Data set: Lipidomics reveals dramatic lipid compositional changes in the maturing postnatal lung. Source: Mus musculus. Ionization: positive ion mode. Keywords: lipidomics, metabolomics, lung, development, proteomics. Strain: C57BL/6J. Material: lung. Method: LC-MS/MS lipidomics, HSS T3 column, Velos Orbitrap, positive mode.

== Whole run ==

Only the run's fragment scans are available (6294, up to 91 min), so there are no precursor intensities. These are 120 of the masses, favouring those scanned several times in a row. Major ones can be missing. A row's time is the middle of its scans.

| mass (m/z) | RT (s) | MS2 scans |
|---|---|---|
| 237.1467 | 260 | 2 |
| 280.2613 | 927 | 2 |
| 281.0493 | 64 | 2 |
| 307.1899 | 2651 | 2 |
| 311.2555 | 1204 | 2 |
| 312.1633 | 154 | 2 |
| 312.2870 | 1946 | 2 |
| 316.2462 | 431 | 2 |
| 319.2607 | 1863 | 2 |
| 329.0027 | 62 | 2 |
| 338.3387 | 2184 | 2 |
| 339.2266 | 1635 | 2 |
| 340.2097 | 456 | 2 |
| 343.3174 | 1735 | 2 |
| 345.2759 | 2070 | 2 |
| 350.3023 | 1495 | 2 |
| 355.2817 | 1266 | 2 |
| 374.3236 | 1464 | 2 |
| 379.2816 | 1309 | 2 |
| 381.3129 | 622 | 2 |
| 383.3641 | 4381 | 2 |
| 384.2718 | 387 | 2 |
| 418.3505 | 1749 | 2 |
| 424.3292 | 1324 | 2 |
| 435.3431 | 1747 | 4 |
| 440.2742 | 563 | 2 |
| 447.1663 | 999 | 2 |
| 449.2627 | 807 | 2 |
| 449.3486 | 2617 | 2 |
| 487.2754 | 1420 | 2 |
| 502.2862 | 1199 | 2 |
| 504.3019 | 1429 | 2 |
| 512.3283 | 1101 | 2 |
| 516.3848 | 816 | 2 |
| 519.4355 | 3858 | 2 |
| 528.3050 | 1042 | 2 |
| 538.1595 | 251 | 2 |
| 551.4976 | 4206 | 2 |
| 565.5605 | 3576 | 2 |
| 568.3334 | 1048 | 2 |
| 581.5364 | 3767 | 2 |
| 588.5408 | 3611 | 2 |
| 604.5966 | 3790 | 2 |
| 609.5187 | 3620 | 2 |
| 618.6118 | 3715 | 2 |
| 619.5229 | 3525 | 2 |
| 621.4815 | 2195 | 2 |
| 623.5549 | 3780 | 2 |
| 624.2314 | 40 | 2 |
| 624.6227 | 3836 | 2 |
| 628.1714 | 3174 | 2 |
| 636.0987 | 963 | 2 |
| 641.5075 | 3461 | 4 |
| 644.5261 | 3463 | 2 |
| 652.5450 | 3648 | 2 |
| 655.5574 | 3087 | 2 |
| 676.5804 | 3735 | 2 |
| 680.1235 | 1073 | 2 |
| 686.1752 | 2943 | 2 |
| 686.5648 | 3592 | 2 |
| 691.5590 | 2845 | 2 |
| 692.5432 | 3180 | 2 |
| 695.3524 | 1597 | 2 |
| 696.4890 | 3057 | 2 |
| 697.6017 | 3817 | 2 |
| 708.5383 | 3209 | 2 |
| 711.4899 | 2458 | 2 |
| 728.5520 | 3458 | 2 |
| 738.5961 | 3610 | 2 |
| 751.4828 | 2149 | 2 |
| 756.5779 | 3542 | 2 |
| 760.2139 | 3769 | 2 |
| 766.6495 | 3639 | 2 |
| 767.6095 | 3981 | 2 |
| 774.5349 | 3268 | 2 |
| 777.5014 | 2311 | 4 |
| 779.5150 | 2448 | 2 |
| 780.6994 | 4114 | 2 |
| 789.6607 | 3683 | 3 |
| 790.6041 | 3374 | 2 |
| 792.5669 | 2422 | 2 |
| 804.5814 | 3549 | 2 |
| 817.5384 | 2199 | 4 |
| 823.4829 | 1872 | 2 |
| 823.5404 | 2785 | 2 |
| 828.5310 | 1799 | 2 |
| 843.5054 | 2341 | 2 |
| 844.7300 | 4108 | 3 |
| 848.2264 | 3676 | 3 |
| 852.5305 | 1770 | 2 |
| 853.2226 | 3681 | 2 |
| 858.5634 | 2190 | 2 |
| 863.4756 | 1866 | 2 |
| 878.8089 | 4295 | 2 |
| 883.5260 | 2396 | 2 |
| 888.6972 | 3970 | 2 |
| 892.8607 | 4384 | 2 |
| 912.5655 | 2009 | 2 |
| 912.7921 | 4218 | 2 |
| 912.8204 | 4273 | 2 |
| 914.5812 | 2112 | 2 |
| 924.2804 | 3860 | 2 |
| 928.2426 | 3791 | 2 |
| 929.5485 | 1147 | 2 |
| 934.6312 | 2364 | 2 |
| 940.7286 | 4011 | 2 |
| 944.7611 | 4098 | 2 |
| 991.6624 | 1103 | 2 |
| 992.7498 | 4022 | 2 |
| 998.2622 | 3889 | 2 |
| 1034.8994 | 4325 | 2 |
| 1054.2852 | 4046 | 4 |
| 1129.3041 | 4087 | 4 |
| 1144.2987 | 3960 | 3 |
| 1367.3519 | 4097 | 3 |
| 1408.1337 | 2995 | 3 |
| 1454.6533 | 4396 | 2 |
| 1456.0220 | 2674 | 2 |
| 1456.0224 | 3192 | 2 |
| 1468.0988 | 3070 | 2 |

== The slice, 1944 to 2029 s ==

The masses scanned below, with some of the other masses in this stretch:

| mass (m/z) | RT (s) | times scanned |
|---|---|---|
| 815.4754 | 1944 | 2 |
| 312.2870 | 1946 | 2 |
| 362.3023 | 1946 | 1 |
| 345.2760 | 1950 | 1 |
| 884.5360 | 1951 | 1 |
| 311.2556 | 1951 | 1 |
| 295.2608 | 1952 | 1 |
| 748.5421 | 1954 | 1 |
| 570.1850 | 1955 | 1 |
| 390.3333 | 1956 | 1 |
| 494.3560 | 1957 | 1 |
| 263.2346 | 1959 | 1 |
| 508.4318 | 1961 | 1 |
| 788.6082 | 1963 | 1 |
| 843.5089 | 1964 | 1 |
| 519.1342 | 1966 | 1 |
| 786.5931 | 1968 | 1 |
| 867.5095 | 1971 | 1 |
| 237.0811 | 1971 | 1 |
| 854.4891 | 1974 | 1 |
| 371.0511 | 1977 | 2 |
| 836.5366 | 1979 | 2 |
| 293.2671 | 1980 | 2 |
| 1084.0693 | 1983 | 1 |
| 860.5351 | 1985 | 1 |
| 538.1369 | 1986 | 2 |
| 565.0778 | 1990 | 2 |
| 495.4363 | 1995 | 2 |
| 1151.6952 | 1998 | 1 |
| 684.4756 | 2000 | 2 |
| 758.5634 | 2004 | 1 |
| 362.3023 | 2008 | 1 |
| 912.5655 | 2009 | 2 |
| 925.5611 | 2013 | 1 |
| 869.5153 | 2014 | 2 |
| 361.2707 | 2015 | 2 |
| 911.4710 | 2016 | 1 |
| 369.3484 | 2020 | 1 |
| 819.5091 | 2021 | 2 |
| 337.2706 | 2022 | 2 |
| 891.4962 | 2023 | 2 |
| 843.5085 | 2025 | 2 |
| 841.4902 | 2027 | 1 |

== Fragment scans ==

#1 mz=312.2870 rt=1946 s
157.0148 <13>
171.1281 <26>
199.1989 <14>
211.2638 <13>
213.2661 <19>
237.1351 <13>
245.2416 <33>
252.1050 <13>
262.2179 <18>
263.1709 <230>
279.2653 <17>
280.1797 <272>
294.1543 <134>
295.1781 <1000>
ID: Ion formula probably C19H38NO2+. Some main peaks are unassigned, so the spectrum may be mixed.

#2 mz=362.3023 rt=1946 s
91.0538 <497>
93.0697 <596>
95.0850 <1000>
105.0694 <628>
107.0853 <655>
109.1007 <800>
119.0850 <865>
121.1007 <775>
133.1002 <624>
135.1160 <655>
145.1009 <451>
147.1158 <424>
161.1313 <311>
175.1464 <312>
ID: Tentatively the lipid FA 23:5 (C23H36O2, [M+NH4]+).
Fragment ions: 175.1464 C13H19+; 161.1313 C12H17+; 147.1158 C11H15+; 145.1009 C11H13+; 135.1160 C10H15+; 133.1002 C10H13+; 121.1007 C9H13+; 119.0850 C9H11+; 109.1007 C8H13+; 107.0853 C8H11+; 105.0694 C8H9+; 95.0850 C7H11+; 93.0697 C7H9+; 91.0538 C7H7+

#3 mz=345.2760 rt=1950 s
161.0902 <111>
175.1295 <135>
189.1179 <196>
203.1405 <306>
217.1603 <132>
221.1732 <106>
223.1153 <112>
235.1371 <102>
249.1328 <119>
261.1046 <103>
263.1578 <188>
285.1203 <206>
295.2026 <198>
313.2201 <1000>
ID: Ion formula C23H37O2+; adduct and structure open. A better scan would help confirm this. Some main peaks are unassigned, so the spectrum may be mixed.

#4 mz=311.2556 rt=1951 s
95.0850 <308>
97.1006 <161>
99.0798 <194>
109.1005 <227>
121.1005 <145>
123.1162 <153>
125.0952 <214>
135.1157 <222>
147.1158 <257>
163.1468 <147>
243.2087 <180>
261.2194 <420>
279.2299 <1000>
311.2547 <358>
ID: Tentatively the lipid FA 18:2;O methyl ester (C19H34O3, [M+H]+).
Fragment ions: 311.2547 C19H35O3+ precursor; 279.2299 C18H31O2+; 261.2194 C18H29O+; 243.2087 C18H27+; 163.1468 C12H19+; 147.1158 C11H15+; 135.1157 C10H15+; 125.0952 C8H13O+; 123.1162 C9H15+; 121.1005 C9H13+; 109.1005 C8H13+; 99.0798 C6H11O+; 97.1006 C7H13+; 95.0850 C7H11+

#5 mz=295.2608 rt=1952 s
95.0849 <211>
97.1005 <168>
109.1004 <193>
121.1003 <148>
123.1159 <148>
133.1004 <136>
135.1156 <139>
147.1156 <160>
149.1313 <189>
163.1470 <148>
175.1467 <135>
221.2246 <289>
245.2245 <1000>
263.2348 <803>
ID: Ion formula C19H35O2+; adduct and structure open.
Fragment ions: 263.2348 C18H31O+; 245.2245 C18H29+; 221.2246 C16H29+; 163.1470 C12H19+; 149.1313 C11H17+; 147.1156 C11H15+; 135.1156 C10H15+; 133.1004 C10H13+; 123.1159 C9H15+; 121.1003 C9H13+; 109.1004 C8H13+; 97.1005 C7H13+; 95.0849 C7H11+

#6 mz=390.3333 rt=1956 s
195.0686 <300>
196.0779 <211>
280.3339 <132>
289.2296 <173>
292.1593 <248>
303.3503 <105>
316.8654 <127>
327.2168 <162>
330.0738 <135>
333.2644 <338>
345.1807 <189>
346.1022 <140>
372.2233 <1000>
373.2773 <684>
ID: Ion formula C25H44NO2+; adduct and structure open. A better scan would help confirm this. Some main peaks are unassigned, so the spectrum may be mixed.

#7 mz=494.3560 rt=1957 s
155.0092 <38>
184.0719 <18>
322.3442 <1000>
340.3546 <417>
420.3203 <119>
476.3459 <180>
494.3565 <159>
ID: [M+H]+ of LPE O-20:1, C25H52NO6P.
Fragment ions: 494.3565 C25H53NO6P+ precursor; 476.3459 C25H51NO5P+; 420.3203 C22H47NO4P+; 340.3546 C22H46NO+; 322.3442 C22H44N+

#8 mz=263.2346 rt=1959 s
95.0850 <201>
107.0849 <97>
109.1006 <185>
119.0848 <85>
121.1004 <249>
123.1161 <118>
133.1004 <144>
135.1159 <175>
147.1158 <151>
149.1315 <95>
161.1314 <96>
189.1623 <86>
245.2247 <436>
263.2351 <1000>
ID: Probably FA 18:2, C18H32O2, as [M+H-H2O]+.
Fragment ions: 263.2351 C18H31O+ precursor; 245.2247 C18H29+; 189.1623 C14H21+; 161.1314 C12H17+; 149.1315 C11H17+; 147.1158 C11H15+; 135.1159 C10H15+; 133.1004 C10H13+; 123.1161 C9H15+; 121.1004 C9H13+; 119.0848 C9H11+; 109.1006 C8H13+; 107.0849 C8H11+; 95.0850 C7H11+

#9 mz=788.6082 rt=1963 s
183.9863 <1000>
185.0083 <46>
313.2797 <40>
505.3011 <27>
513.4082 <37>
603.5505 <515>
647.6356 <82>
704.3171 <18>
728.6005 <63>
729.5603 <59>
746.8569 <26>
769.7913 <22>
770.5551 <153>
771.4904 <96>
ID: Ion formula probably C44H87NO8P+.

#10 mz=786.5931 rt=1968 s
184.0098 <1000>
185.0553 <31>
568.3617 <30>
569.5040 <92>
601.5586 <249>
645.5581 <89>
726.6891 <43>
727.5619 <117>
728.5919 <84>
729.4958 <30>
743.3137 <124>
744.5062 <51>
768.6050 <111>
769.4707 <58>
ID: Ion formula probably C44H85NO8P+.

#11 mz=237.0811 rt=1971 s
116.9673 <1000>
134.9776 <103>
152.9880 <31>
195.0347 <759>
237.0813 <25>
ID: Likely inorganic or metal-containing ion.

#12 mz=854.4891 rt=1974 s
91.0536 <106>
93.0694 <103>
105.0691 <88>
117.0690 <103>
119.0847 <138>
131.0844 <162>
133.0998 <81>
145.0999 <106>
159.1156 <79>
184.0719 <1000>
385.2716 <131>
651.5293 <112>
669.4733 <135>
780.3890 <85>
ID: Probably PS 42:11, C48H72NO10P, as [M+H]+.
Fragment ions: 385.2716 C25H37O3+; 184.0719 C5H15NO4P+; 159.1156 C12H15+; 145.0999 C11H13+; 133.0998 C10H13+; 131.0844 C10H11+; 119.0847 C9H11+; 117.0690 C9H9+; 105.0691 C8H9+; 93.0694 C7H9+; 91.0536 C7H7+

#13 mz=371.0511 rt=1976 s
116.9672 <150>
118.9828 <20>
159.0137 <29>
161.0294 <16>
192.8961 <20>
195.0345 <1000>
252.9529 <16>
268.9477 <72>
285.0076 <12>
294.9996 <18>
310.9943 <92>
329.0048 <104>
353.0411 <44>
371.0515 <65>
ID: Likely metal adduct ion.

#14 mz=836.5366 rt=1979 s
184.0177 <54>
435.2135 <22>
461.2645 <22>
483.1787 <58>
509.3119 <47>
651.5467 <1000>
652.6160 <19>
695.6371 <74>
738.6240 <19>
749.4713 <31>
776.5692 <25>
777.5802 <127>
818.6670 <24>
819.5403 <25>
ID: Likely formula C46H78NO10P ([M+H]+, ion C46H79NO10P+). A better scan would help confirm this.

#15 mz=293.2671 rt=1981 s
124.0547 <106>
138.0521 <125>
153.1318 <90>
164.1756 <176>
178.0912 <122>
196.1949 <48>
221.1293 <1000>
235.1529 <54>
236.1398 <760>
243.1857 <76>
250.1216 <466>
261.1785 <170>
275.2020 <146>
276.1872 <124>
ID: Ion formula C17H33N4+; adduct and structure open. A better scan would help confirm this. Some main peaks are unassigned, so the spectrum may be mixed.

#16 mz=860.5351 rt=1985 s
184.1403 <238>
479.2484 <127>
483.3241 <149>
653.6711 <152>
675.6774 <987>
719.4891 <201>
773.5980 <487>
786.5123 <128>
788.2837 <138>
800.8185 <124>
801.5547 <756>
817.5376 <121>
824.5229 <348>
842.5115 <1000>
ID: Ion formula probably C48H79NO10P+. This ion alone may not settle the call.

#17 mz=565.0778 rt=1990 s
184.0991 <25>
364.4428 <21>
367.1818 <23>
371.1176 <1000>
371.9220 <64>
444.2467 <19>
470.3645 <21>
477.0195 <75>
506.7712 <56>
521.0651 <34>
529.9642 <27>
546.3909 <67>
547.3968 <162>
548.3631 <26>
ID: Ion formula probably C16H27N2O16P2+.

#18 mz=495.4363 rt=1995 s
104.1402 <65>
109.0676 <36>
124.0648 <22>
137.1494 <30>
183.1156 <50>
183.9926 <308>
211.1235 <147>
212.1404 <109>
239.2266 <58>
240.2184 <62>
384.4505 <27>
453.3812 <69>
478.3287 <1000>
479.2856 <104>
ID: Ion formula probably C31H59O4+. A better scan would help confirm this. Some main peaks are unassigned, so the spectrum may be mixed.

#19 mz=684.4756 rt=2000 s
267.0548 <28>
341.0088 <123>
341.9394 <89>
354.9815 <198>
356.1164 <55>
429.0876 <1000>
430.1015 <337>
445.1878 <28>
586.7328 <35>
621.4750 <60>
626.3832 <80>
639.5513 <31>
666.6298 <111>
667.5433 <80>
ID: Ion formula probably C34H71NO10P+. Some main peaks are unassigned, so the spectrum may be mixed.

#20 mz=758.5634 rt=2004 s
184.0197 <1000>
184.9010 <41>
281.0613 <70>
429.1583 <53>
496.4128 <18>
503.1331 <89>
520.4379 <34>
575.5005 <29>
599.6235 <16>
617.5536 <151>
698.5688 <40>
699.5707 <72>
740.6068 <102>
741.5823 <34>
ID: Ion formula probably C42H81NO8P+.

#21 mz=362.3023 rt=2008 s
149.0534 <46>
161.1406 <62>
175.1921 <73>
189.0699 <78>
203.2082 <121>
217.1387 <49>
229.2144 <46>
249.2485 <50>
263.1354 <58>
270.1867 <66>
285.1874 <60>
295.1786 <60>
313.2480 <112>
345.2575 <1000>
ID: Ion formula probably C23H40NO2+. Some main peaks are unassigned, so the spectrum may be mixed.

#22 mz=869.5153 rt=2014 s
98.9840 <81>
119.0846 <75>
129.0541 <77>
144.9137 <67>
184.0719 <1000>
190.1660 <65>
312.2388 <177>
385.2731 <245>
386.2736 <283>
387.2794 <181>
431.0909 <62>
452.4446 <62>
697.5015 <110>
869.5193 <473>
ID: By mass alone: 129.0541 C6H9O3+, 119.0846 C9H11+.

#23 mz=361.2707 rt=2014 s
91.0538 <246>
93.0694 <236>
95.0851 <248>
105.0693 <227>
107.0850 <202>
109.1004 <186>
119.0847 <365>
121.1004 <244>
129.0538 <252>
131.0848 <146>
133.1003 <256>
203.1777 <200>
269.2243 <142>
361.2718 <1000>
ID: Ion formula C23H37O3+; adduct and structure open.
Fragment ions: 361.2718 C23H37O3+ precursor; 269.2243 C20H29+; 203.1777 C15H23+; 133.1003 C10H13+; 131.0848 C10H11+; 129.0538 C6H9O3+; 121.1004 C9H13+; 119.0847 C9H11+; 109.1004 C8H13+; 107.0850 C8H11+; 105.0693 C8H9+; 95.0851 C7H11+; 93.0694 C7H9+; 91.0538 C7H7+

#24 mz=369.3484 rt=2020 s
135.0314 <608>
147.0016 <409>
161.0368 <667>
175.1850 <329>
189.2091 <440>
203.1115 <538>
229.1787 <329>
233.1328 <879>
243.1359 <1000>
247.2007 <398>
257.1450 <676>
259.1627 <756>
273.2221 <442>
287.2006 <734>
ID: Ion formula C27H45+; adduct and structure open. A better scan would help confirm this. Some main peaks are unassigned, so the spectrum may be mixed.

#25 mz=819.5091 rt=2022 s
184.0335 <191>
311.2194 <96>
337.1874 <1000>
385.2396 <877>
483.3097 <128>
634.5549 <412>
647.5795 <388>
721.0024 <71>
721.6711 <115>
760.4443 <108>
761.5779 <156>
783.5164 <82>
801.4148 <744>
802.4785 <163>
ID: Ion formula probably C46H76O10P+. This ion alone may not settle the call.

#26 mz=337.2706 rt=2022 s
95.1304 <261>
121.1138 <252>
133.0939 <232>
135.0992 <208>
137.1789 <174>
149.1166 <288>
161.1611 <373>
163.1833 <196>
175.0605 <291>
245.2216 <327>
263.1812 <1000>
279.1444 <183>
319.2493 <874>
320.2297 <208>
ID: Ion formula probably C21H37O3+. Some main peaks are unassigned, so the spectrum may be mixed.

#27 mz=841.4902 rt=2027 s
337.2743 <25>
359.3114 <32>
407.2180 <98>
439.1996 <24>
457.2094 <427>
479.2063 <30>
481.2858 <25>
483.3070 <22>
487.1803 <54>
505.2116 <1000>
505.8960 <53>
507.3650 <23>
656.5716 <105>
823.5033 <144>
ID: Ion formula probably C46H75NaO10P+. A better scan would help confirm this.

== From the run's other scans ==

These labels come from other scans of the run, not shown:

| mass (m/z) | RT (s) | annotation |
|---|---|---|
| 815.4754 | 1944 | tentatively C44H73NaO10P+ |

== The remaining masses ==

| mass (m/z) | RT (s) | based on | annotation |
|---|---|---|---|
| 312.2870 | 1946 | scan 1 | tentatively C19H38NO2+ (the spectrum may be mixed) |
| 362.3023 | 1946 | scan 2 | tentatively FA 23:5, C23H36O2 [M+NH4]+ |
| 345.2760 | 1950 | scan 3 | probably C23H37O2+ (the spectrum may be mixed) |
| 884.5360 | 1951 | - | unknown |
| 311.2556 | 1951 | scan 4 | tentatively FA 18:2;O methyl ester, C19H34O3 [M+H]+ |
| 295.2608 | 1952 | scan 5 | C19H35O2+ |
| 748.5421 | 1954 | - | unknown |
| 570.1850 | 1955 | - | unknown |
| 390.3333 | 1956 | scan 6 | probably C25H44NO2+ (the spectrum may be mixed) |
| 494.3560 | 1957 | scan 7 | LPE O-20:1, C25H52NO6P [M+H]+ |
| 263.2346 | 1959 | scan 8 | likely FA 18:2, C18H32O2 [M+H-H2O]+ |
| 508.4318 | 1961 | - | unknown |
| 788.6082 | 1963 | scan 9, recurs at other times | tentatively C44H87NO8P+ (perhaps background, or a peak's tail) |
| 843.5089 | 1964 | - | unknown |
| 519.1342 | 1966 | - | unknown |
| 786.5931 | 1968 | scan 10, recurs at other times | tentatively C44H85NO8P+ (perhaps background, or a peak's tail) |
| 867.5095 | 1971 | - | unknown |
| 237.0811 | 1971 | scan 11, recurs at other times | probably an inorganic or metal-containing ion (perhaps background, or a peak's tail) |
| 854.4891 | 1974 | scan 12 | likely PS 42:11, C48H72NO10P [M+H]+ |
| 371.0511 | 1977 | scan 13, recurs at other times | probably a metal adduct ion (perhaps background, or a peak's tail) |
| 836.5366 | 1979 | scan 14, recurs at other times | probably C46H78NO10P [M+H]+ (perhaps background, or a peak's tail) |
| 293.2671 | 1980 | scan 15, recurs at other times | probably C17H33N4+ (the spectrum may be mixed) (perhaps background, or a peak's tail) |
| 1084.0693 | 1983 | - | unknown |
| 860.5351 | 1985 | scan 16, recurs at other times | tentatively C48H79NO10P+ (perhaps background, or a peak's tail) |
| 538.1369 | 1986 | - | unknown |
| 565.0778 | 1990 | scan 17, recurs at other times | tentatively C16H27N2O16P2+ (perhaps background, or a peak's tail) |
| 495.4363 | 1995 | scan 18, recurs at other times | tentatively C31H59O4+ (the spectrum may be mixed) (perhaps background, or a peak's tail) |
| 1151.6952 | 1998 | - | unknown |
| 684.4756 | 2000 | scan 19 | tentatively C34H71NO10P+ (the spectrum may be mixed) |
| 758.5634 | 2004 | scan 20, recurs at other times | tentatively C42H81NO8P+ (perhaps background, or a peak's tail) |
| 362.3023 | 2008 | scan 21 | tentatively C23H40NO2+ (the spectrum may be mixed) |
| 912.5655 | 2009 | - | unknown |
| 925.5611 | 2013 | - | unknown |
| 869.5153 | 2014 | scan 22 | unknown |
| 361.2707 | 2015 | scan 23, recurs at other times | C23H37O3+ (perhaps background, or a peak's tail) |
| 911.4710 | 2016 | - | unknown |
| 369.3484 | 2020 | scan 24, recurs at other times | probably C27H45+ (the spectrum may be mixed) (perhaps background, or a peak's tail) |
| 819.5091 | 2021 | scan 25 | tentatively C46H76O10P+ |
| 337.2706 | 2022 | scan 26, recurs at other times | tentatively C21H37O3+ (the spectrum may be mixed) (perhaps background, or a peak's tail) |
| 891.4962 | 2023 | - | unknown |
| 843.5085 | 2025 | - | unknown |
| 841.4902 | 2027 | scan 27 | tentatively C46H75NaO10P+ |